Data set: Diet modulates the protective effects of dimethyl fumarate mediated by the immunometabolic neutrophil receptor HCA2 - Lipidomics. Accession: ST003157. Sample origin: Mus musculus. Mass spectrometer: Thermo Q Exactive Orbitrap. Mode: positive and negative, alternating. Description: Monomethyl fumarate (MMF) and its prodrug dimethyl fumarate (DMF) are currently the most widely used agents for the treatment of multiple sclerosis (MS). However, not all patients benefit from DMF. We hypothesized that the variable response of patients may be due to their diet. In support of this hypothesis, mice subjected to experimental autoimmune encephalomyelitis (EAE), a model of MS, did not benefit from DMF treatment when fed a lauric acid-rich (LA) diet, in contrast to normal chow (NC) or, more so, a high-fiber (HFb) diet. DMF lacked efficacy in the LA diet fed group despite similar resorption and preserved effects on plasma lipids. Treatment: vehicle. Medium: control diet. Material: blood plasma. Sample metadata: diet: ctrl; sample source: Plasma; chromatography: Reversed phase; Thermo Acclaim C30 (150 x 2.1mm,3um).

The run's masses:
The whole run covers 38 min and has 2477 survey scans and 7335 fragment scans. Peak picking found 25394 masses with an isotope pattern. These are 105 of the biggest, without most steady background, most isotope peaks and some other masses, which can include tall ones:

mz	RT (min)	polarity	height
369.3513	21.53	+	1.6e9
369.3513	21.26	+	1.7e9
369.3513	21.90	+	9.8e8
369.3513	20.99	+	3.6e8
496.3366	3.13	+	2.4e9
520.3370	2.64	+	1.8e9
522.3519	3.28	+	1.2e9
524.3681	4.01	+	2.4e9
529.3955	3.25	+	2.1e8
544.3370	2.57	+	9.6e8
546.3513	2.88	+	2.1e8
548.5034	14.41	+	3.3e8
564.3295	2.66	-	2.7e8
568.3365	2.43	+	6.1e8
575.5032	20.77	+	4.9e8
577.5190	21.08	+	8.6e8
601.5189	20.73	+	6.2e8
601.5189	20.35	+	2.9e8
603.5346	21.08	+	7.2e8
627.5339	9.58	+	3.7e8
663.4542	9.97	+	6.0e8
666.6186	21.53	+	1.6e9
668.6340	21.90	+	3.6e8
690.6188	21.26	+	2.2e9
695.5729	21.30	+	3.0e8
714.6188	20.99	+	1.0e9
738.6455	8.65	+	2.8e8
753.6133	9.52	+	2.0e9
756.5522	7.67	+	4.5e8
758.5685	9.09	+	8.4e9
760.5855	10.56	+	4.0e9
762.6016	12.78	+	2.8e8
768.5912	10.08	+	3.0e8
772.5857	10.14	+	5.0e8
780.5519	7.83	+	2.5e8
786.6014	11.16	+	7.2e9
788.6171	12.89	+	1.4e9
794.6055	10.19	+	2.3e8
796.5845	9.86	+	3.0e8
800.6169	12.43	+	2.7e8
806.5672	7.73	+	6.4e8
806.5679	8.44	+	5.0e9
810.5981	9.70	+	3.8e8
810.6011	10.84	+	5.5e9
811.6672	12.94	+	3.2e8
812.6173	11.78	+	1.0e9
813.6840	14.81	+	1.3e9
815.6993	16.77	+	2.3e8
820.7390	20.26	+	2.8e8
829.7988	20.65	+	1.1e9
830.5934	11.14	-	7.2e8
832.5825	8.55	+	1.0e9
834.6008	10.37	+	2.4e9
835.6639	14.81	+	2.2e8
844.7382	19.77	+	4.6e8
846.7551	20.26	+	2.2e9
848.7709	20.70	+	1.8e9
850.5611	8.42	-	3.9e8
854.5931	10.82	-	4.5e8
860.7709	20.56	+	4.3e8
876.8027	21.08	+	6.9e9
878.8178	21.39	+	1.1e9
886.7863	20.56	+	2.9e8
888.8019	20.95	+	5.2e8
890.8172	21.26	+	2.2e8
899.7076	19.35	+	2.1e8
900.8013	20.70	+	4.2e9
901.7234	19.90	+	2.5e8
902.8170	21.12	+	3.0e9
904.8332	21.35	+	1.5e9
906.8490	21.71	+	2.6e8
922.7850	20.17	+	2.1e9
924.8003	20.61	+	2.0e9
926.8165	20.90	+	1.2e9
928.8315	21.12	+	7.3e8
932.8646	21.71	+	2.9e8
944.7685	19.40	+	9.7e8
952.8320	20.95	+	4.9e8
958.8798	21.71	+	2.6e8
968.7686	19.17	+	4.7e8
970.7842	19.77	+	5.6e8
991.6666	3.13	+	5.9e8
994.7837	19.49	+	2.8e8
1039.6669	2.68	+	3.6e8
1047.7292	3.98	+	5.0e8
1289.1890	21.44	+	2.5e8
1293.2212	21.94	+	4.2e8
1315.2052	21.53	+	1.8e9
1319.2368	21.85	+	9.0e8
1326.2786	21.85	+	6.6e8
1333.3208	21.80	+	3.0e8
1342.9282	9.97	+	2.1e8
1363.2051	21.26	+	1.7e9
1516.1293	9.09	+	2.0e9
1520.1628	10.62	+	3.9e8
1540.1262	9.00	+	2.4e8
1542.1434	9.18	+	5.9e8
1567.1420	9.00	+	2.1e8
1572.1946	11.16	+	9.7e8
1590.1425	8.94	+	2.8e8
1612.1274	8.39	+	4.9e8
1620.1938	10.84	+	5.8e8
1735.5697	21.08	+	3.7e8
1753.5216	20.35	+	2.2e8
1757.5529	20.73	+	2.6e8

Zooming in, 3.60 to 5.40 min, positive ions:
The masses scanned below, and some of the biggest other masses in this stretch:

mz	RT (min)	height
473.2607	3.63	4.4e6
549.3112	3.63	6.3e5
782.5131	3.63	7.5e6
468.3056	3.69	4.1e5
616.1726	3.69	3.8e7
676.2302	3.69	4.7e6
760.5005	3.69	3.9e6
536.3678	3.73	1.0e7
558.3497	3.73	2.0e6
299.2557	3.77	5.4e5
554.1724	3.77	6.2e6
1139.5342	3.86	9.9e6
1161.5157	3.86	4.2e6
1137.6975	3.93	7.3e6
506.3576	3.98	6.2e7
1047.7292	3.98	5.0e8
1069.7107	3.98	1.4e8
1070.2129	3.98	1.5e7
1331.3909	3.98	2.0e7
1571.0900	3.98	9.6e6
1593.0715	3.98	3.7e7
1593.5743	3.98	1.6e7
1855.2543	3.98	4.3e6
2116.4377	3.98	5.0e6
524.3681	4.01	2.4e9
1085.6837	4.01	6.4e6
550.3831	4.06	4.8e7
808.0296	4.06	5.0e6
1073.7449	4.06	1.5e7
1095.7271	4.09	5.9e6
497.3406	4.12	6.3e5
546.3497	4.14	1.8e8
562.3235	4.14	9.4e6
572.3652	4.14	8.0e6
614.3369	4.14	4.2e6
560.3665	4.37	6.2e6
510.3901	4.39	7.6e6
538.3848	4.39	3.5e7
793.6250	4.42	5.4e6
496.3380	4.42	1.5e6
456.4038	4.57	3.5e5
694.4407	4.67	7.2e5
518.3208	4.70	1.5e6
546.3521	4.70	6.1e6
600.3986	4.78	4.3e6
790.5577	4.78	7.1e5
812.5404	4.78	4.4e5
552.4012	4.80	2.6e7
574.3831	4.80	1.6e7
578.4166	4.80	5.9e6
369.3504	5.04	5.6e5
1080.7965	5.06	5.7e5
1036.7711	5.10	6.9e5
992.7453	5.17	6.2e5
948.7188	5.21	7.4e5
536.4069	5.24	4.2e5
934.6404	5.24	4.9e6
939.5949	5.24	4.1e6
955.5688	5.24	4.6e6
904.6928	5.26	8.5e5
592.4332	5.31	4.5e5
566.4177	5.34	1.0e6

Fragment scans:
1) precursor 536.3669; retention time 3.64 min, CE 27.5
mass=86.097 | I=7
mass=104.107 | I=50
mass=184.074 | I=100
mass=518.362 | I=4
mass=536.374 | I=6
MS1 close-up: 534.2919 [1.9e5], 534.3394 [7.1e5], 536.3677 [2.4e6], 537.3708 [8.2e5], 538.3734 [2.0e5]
Likely formula C27H54NO7P ([M+H]+, ion C27H55NO7P+). Estimated probability 0.97. Likely class: Glycerophospholipids.
Ranked candidates for C27H54NO7P [M+H]+:
- 0.13 CCCCCCC1CC1CCCCCCCCCC(=O)OCC(O)COP(=O)([O-])OCC[N+](C)(C)C
- 0.87 something else
Fragment ions:
- 86.097 = C5H12N+
- 104.107 = C5H14NO+
- 184.074 = C5H15NO4P+
- 518.362 = C27H53NO6P+ loss of H2O
- 536.374 = precursor

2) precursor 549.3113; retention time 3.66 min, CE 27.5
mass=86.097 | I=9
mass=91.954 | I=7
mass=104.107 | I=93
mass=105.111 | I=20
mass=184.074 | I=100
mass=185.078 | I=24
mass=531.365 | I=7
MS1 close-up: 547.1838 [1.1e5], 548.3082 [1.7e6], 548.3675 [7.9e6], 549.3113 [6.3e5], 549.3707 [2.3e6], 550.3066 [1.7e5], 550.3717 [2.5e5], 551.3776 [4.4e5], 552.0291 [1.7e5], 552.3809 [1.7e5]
Small ions: 104.107 C5H14NO+, 86.097 C5H12N+. Possible markers: 104.107 (choline). No confident formula. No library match. The spectrum may be mixed.

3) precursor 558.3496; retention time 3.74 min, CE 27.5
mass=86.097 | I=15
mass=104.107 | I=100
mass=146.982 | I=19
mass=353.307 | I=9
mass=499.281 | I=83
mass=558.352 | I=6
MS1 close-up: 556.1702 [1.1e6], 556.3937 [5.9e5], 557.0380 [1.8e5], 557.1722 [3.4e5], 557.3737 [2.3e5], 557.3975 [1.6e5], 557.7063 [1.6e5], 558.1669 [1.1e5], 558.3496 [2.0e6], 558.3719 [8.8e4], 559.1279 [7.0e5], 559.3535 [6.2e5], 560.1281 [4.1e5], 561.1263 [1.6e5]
Comes out with scan 1, and the two masses fit one molecule, C27H54NO7P, as [M+H]+ there and [M+Na]+ here. A weak lead: LPC 19:1, C27H54NO7P, [M+Na]+. Estimated probability 0.50.
Fragment ions:
- 86.097 = C5H12N+
- 104.107 = C5H14NO+
- 146.982 = C2H5NaO4P+
- 353.307 = C22H41O3+
- 499.281 = C24H45NaO7P+ loss of C3H9N
- 558.352 = precursor

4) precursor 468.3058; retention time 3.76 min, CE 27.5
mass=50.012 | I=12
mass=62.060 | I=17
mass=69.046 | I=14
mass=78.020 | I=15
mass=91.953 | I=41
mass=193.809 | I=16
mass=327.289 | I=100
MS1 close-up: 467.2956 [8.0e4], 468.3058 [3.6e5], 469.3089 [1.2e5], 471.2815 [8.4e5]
Fragments are those of a lysophosphatidylethanolamine. Mass fits LPE 17:0, C22H46NO7P, as [M+H]+.
Fragment ions:
- 62.060 = C2H8NO+
- 327.289 = C20H39O3+

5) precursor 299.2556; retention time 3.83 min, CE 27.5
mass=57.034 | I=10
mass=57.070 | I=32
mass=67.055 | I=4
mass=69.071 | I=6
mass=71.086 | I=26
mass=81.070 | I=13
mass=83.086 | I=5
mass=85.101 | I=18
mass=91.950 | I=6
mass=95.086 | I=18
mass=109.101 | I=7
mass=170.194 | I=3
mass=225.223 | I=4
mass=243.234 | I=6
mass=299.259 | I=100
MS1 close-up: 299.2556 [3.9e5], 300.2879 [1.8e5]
Composition C18H35O3+; not identified further. Estimated probability 1.00. Likely class: Glycerolipids. Possibly formed in the source.
Fragment ions:
- 57.034 = C3H5O+
- 57.070 = C4H9+
- 67.055 = C5H7+
- 69.071 = C5H9+
- 71.086 = C5H11+
- 81.070 = C6H9+
- 83.086 = C6H11+
- 85.101 = C6H13+
- 95.086 = C7H11+
- 109.101 = C8H13+
- 225.223 = C15H29O+ loss of C3H6O2
- 243.234 = C15H31O2+ loss of C3H4O
- 299.259 = precursor

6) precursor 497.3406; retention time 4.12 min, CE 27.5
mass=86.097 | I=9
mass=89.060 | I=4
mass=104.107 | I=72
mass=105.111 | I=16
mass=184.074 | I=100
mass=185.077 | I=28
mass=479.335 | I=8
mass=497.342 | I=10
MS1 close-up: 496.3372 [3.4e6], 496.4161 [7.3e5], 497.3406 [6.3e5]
Best ion formula, uncertain: C24H51NO7P+. Estimated probability 0.89. Likely class: Glycerophospholipids. The selected precursor is its M+1 isotope peak.

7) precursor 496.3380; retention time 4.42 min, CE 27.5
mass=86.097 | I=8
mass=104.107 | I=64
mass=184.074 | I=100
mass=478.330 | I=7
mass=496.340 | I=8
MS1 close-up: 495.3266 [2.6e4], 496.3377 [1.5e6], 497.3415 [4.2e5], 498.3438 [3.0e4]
Level 3: LPC 16:0 | C24H50NO7P | [M+H]+.
Fragment ions:
- 86.097 = C5H12N+
- 104.107 = C5H14NO+
- 184.074 = C5H15NO4P+
- 478.330 = C24H49NO6P+ loss of H2O
- 496.340 = precursor

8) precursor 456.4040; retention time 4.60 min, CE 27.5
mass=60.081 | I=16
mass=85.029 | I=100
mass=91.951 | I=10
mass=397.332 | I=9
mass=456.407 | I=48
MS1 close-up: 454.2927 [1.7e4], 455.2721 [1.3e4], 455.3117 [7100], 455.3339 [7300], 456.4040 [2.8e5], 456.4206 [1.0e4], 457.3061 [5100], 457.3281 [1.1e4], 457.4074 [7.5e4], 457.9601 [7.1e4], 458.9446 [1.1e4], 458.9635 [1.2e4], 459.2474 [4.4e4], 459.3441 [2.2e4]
Lipid: CAR 20:0 (C27H53NO4, [M+H]+).
Fragment ions:
- 60.081 = C3H10N+
- 85.029 = C4H5O2+
- 397.332 = C24H45O4+ loss of C3H9N
- 456.407 = precursor

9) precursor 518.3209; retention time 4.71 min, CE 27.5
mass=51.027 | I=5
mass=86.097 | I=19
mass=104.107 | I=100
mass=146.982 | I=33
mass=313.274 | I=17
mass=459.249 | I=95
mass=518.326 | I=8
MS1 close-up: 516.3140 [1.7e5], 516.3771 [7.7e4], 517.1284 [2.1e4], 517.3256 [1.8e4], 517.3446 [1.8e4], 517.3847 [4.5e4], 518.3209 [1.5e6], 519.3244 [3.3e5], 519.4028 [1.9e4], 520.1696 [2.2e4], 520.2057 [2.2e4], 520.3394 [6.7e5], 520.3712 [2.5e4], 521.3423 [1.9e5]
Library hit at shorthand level: LPC 16:0 | C24H50NO7P | [M+Na]+. Branching and the place of the chain on the backbone are not determined. (lysophosphatidylcholine).
Fragment ions:
- 86.097 = C5H12N+
- 104.107 = C5H14NO+
- 146.982 = C2H5NaO4P+
- 313.274 = C19H37O3+
- 459.249 = C21H41NaO7P+ loss of C3H9N
- 518.326 = precursor

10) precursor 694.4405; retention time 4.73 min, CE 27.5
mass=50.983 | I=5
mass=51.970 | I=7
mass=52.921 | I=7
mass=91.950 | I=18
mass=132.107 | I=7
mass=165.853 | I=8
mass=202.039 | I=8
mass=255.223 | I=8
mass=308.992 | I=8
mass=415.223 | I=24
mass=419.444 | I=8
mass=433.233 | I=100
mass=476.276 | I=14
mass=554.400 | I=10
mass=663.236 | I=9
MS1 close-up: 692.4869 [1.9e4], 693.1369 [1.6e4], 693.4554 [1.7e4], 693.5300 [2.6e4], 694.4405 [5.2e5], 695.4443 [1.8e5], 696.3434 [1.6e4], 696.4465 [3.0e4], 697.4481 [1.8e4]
Formula candidates: C38H65NO8P+ 0.09. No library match.

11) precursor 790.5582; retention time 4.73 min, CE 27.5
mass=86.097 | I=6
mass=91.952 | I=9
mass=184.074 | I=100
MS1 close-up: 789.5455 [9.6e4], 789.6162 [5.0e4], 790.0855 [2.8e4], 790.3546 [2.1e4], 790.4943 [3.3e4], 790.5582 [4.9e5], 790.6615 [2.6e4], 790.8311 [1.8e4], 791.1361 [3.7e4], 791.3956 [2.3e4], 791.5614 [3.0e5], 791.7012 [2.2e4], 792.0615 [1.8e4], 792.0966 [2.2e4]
Likely formula C42H80NO10P ([M+H]+, ion C42H81NO10P+). Estimated probability 0.92. Likely class: Glycerophospholipids.
Fragment ions:
- 86.097 = C5H12N+
- 184.074 = C5H15NO4P+

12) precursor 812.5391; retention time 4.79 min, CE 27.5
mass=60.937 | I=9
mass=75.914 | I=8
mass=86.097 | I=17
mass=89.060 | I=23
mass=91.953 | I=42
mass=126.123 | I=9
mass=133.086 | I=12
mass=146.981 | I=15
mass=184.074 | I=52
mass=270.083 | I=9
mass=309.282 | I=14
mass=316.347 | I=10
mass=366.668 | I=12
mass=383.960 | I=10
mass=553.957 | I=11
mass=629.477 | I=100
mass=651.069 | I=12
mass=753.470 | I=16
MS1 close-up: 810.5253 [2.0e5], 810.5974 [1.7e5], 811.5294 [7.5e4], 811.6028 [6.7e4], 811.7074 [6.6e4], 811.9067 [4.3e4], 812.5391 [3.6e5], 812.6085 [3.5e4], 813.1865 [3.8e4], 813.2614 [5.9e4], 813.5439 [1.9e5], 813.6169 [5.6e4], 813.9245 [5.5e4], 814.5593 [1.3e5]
Appears at about the same time as scan 11, and together they fit one molecule, C42H80NO10P, as [M+H]+ there and [M+Na]+ here. Likely the lipid PC 34:2;O2 (C42H80NO10P, [M+Na]+). Another ion of the same compound would help confirm this. Estimated probability 0.85.
Fragment ions:
- 86.097 = C5H12N+
- 146.981 = C2H5NaO4P+
- 309.282 = C20H37O2+
- 753.470 = C39H71NaO10P+ loss of C3H9N

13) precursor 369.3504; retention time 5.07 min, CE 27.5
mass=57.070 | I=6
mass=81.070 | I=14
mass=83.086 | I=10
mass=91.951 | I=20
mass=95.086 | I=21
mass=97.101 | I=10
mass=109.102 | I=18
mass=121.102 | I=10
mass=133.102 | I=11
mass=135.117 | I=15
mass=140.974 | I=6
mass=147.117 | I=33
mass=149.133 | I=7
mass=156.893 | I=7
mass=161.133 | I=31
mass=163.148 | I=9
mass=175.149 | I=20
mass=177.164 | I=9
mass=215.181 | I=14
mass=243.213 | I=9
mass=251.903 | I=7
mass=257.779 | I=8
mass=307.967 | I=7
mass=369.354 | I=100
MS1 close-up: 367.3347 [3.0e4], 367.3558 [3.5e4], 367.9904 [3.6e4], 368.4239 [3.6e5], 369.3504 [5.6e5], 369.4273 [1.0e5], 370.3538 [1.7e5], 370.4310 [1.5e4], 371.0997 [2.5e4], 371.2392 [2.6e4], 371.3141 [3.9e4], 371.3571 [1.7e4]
Composition C27H45+; not identified further. Estimated probability 1.00. Likely class: Steroids and steroid derivatives.
Fragment ions:
- 57.070 = C4H9+
- 81.070 = C6H9+
- 83.086 = C6H11+
- 95.086 = C7H11+
- 97.101 = C7H13+
- 109.102 = C8H13+
- 121.102 = C9H13+
- 133.102 = C10H13+
- 135.117 = C10H15+
- 147.117 = C11H15+
- 149.133 = C11H17+
- 161.133 = C12H17+
- 163.148 = C12H19+
- 175.149 = C13H19+
- 177.164 = C13H21+
- 215.181 = C16H23+
- 243.213 = C18H27+
- 369.354 = precursor

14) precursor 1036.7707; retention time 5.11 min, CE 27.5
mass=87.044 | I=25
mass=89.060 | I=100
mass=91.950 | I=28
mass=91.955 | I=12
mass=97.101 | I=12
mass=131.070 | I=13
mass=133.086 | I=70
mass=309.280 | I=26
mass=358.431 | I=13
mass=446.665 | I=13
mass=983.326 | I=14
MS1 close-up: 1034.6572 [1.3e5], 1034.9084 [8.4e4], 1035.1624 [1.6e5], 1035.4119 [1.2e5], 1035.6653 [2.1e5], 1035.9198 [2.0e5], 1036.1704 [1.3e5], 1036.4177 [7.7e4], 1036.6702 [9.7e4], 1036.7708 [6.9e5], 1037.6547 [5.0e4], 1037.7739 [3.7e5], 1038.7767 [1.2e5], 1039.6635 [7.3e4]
Small ions: 97.101 C7H13+, 89.060 C4H9O2+, 87.044 C4H7O2+. Possible markers: 89.060 (polyethylene glycol unit). No confident formula. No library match.

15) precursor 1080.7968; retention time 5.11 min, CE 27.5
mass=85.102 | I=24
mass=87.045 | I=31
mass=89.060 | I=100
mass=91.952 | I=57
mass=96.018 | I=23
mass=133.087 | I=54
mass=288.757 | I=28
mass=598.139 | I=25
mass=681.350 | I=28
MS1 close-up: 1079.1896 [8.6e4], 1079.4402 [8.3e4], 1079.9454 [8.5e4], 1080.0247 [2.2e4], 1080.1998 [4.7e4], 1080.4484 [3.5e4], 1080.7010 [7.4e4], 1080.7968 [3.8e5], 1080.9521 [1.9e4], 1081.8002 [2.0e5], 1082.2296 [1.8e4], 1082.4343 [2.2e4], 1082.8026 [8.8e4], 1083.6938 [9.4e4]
Small ions: 96.018 C3H2N3O+, 89.060 C4H9O2+, 87.045 C4H7O2+, 85.102 C6H13+. Possible markers: 89.060 (polyethylene glycol unit). No confident formula. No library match.

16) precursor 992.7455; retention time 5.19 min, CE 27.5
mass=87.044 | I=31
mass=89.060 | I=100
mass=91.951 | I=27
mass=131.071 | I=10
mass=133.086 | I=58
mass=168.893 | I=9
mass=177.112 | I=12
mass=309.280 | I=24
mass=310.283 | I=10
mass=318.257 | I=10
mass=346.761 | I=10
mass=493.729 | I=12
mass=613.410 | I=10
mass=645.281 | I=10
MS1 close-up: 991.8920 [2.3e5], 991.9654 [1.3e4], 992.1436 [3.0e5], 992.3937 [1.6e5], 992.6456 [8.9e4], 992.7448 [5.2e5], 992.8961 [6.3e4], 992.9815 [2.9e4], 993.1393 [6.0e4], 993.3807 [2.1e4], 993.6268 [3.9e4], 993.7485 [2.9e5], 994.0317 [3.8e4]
Best ion formula, uncertain: C50H106NO17+. This spectrum alone may not be enough to confirm it. Estimated probability 0.54.
Ranked candidates for C50H102O17 [M+NH4]+:
- 0.23 CCCCCCCCCCCCCCCCCCOCCOCCOCCOCCOCCOCCOCCOCCOCCOCCOCCOCCOCCOCCOCCOCCO
- 0.77 something else
Fragment ions:
- 87.044 = C4H7O2+
- 89.060 = C4H9O2+
- 131.071 = C6H11O3+
- 133.086 = C6H13O3+
- 177.112 = C8H17O4+
- 309.280 = C20H37O2+

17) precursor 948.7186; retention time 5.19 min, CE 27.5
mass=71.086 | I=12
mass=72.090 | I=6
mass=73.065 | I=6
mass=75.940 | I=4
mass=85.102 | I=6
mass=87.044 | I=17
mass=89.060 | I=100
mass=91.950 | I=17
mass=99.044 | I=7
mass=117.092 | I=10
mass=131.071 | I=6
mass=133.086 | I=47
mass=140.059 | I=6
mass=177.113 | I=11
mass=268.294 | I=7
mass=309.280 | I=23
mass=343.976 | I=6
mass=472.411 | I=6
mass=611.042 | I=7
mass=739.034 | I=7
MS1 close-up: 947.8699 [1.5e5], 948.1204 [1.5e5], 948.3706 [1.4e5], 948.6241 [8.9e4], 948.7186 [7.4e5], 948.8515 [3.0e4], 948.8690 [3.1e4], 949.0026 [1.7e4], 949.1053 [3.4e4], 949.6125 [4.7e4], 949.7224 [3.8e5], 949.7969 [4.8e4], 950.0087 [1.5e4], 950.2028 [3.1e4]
Likely formula C48H98O16 ([M+NH4]+, ion C48H102NO16+). Estimated probability 0.76. Likely class: Organooxygen compounds.
Ranked candidates for C48H98O16 [M+NH4]+:
- 0.48 CCCCCCCCCCCCCCCCCCOCCOCCOCCOCCOCCOCCOCCOCCOCCOCCOCCOCCOCCOCCOCCO
- 0.52 something else
Fragment ions:
- 71.086 = C5H11+
- 73.065 = C4H9O+
- 85.102 = C6H13+
- 87.044 = C4H7O2+
- 89.060 = C4H9O2+
- 99.044 = C5H7O2+
- 117.092 = C6H13O2+
- 131.071 = C6H11O3+
- 133.086 = C6H13O3+
- 177.113 = C8H17O4+
- 309.280 = C20H37O2+

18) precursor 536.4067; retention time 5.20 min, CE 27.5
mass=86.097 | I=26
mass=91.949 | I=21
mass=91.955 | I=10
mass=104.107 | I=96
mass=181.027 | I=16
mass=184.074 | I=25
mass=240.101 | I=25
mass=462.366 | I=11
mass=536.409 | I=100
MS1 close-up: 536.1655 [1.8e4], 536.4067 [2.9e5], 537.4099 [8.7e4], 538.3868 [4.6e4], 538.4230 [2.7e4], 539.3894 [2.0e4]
Likely formula C28H58NO6P ([M+H]+, ion C28H59NO6P+). Estimated probability 0.92. Likely class: Glycerophospholipids.
Fragment ions:
- 86.097 = C5H12N+
- 104.107 = C5H14NO+
- 181.027 = C5H10O5P+
- 184.074 = C5H15NO4P+
- 536.409 = precursor

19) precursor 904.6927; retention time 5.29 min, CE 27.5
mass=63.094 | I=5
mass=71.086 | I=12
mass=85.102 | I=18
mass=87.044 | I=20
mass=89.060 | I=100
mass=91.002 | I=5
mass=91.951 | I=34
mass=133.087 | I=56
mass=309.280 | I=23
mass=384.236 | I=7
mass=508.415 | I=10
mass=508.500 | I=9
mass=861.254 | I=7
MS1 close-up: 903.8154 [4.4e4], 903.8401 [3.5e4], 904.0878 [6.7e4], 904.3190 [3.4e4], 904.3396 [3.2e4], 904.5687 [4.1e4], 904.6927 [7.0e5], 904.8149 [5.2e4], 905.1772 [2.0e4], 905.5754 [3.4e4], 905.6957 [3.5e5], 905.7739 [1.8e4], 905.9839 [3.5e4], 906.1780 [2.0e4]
Small ions: 89.060 C4H9O2+, 87.044 C4H7O2+, 85.102 C6H13+, 71.086 C5H11+. Possible markers: 89.060 (polyethylene glycol unit). No confident formula. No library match.

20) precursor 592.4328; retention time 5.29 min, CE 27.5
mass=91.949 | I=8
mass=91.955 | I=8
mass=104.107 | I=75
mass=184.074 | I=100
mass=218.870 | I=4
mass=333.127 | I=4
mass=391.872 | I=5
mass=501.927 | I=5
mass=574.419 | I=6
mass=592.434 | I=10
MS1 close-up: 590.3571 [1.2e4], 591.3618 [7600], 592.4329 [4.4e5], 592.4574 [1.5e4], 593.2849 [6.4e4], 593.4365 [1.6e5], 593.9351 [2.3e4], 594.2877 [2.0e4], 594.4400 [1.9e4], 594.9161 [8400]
[M+H]+ of LPC 23:1, C31H62NO7P (rule-based lipid annotation).
Fragment ions:
- 104.107 = C5H14NO+
- 184.074 = C5H15NO4P+
- 592.434 = precursor

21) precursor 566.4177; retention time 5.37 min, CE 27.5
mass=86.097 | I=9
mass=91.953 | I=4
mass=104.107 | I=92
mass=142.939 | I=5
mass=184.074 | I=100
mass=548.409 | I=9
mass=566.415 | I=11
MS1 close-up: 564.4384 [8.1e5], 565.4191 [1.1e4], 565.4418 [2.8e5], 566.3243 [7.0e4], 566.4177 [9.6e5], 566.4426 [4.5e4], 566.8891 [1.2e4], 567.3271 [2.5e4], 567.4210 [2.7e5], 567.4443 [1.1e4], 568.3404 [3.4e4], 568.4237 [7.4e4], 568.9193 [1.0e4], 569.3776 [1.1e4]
Lipid: LPC 21:0 (C29H60NO7P, [M+H]+).
Fragment ions:
- 86.097 = C5H12N+
- 104.107 = C5H14NO+
- 184.074 = C5H15NO4P+
- 548.409 = C29H59NO6P+ loss of H2O
- 566.415 = precursor

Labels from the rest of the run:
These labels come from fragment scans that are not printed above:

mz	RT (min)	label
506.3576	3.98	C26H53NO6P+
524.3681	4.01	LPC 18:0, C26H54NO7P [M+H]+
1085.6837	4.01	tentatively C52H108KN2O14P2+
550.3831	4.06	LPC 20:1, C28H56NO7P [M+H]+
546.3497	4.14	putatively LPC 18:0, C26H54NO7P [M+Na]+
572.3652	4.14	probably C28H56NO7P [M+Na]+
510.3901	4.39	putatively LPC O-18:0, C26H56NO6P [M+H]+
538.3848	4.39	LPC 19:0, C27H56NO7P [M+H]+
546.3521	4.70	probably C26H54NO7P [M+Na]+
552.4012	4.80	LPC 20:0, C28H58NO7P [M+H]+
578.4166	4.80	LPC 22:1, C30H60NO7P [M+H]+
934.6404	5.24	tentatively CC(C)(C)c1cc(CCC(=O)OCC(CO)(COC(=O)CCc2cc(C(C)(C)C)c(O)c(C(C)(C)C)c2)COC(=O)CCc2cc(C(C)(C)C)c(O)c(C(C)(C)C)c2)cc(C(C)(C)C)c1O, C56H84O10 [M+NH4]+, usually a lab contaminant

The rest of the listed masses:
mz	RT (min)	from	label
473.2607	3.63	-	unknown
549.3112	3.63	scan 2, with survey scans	probably an isotope peak of 548.3083
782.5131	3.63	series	likely an ethoxylated polymer, one of a series with steps of C2H4O
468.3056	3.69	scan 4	LPE 17:0, C22H46NO7P [M+H]+
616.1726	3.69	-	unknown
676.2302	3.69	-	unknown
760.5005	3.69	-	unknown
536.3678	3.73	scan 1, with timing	probably [M+H]+ of the molecule that gives 558.3497 (tentatively LPC 19:1)
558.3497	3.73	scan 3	tentatively LPC 19:1, C27H54NO7P [M+Na]+
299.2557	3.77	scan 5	C18H35O3+
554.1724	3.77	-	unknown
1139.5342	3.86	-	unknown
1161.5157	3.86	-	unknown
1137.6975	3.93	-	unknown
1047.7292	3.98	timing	probably [2M+H]+ of the molecule that gives 524.3681 (LPC 18:0)
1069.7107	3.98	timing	probably [2M+Na]+ of the molecule that gives 524.3681 (LPC 18:0)
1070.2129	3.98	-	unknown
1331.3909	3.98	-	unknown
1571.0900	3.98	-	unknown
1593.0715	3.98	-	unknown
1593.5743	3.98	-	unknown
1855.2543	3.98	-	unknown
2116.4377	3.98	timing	probably [2M+Na]+ of the molecule that gives 1085.6837 (tentatively C52H108N2O14P2)
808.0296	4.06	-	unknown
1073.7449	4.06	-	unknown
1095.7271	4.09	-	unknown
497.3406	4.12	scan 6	perhaps an isotope peak of C24H51NO7P+
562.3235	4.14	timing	probably [M+K]+ of the molecule that gives 546.3497 (putatively LPC 18:0)
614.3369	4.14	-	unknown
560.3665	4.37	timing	probably [M+Na]+ of the molecule that gives 538.3848 (LPC 19:0)
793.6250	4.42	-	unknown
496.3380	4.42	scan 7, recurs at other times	LPC 16:0, C24H50NO7P [M+H]+ (perhaps background, or a peak's tail)
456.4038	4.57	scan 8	CAR 20:0, C27H53NO4 [M+H]+
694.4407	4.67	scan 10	unknown
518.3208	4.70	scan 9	putatively LPC 16:0, C24H50NO7P [M+Na]+
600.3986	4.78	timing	probably [M+Na]+ of the molecule that gives 578.4166 (LPC 22:1)
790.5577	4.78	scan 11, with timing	probably [M+H]+ of the molecule that gives 812.5404 (likely PC 34:2;O2)
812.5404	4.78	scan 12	likely PC 34:2;O2, C42H80NO10P [M+Na]+
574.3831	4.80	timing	probably [M+Na]+ of the molecule that gives 552.4012 (LPC 20:0)
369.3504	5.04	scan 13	C27H45+
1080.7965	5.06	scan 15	unknown
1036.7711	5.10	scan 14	unknown
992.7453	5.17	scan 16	tentatively C50H106NO17+
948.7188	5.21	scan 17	probably C48H98O16 [M+NH4]+
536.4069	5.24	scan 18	probably C28H58NO6P [M+H]+
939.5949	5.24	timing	probably [M+Na]+ of the molecule that gives 934.6404 (C56H84O10), usually a lab contaminant
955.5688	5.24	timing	probably [M+K]+ of the molecule that gives 934.6404 (C56H84O10), usually a lab contaminant
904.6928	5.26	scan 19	unknown
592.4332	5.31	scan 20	LPC 23:1, C31H62NO7P [M+H]+
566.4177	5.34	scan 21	LPC 21:0, C29H60NO7P [M+H]+

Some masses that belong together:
- At 3.73 min, 2 masses probably come from one molecule, tentatively LPC 19:1 (C27H54NO7P): 558.3497 [M+Na]+ and 536.3678 [M+H]+.
- At 4.01 min, 3 masses probably come from one molecule, LPC 18:0 (C26H54NO7P): 524.3681 [M+H]+, 1047.7292 [2M+H]+ and 1069.7107 [2M+Na]+.
- At 4.01 min, 2 masses probably come from one molecule, C52H108N2O14P2: 1085.6837 [M+K]+ and 2116.4377 [2M+Na]+.
- At 4.14 min, 2 masses probably come from one molecule, putatively LPC 18:0 (C26H54NO7P): 546.3497 [M+Na]+ and 562.3235 [M+K]+.
- At 4.39 min, 2 masses probably come from one molecule, LPC 19:0 (C27H56NO7P): 538.3848 [M+H]+ and 560.3665 [M+Na]+.
- At 4.78 min, 2 masses probably come from one molecule, likely PC 34:2;O2 (C42H80NO10P): 812.5404 [M+Na]+ and 790.5577 [M+H]+.
- At 4.80 min, 2 masses probably come from one molecule, LPC 20:0 (C28H58NO7P): 552.4012 [M+H]+ and 574.3831 [M+Na]+.
- At 4.80 min, 2 masses probably come from one molecule, LPC 22:1 (C30H60NO7P): 578.4166 [M+H]+ and 600.3986 [M+Na]+.
- At 5.24 min, 3 masses probably come from one molecule, tentatively CC(C)(C)c1cc(CCC(=O)OCC(CO)(COC(=O)CCc2cc(C(C)(C)C)c(O)c(C(C)(C)C)c2)COC(=O)CCc2cc(C(C)(C)C)c(O)c(C(C)(C)C)c2)cc(C(C)(C)C)c1O (C56H84O10), usually a lab contaminant: 934.6404 [M+NH4]+, 939.5949 [M+Na]+ and 955.5688 [M+K]+.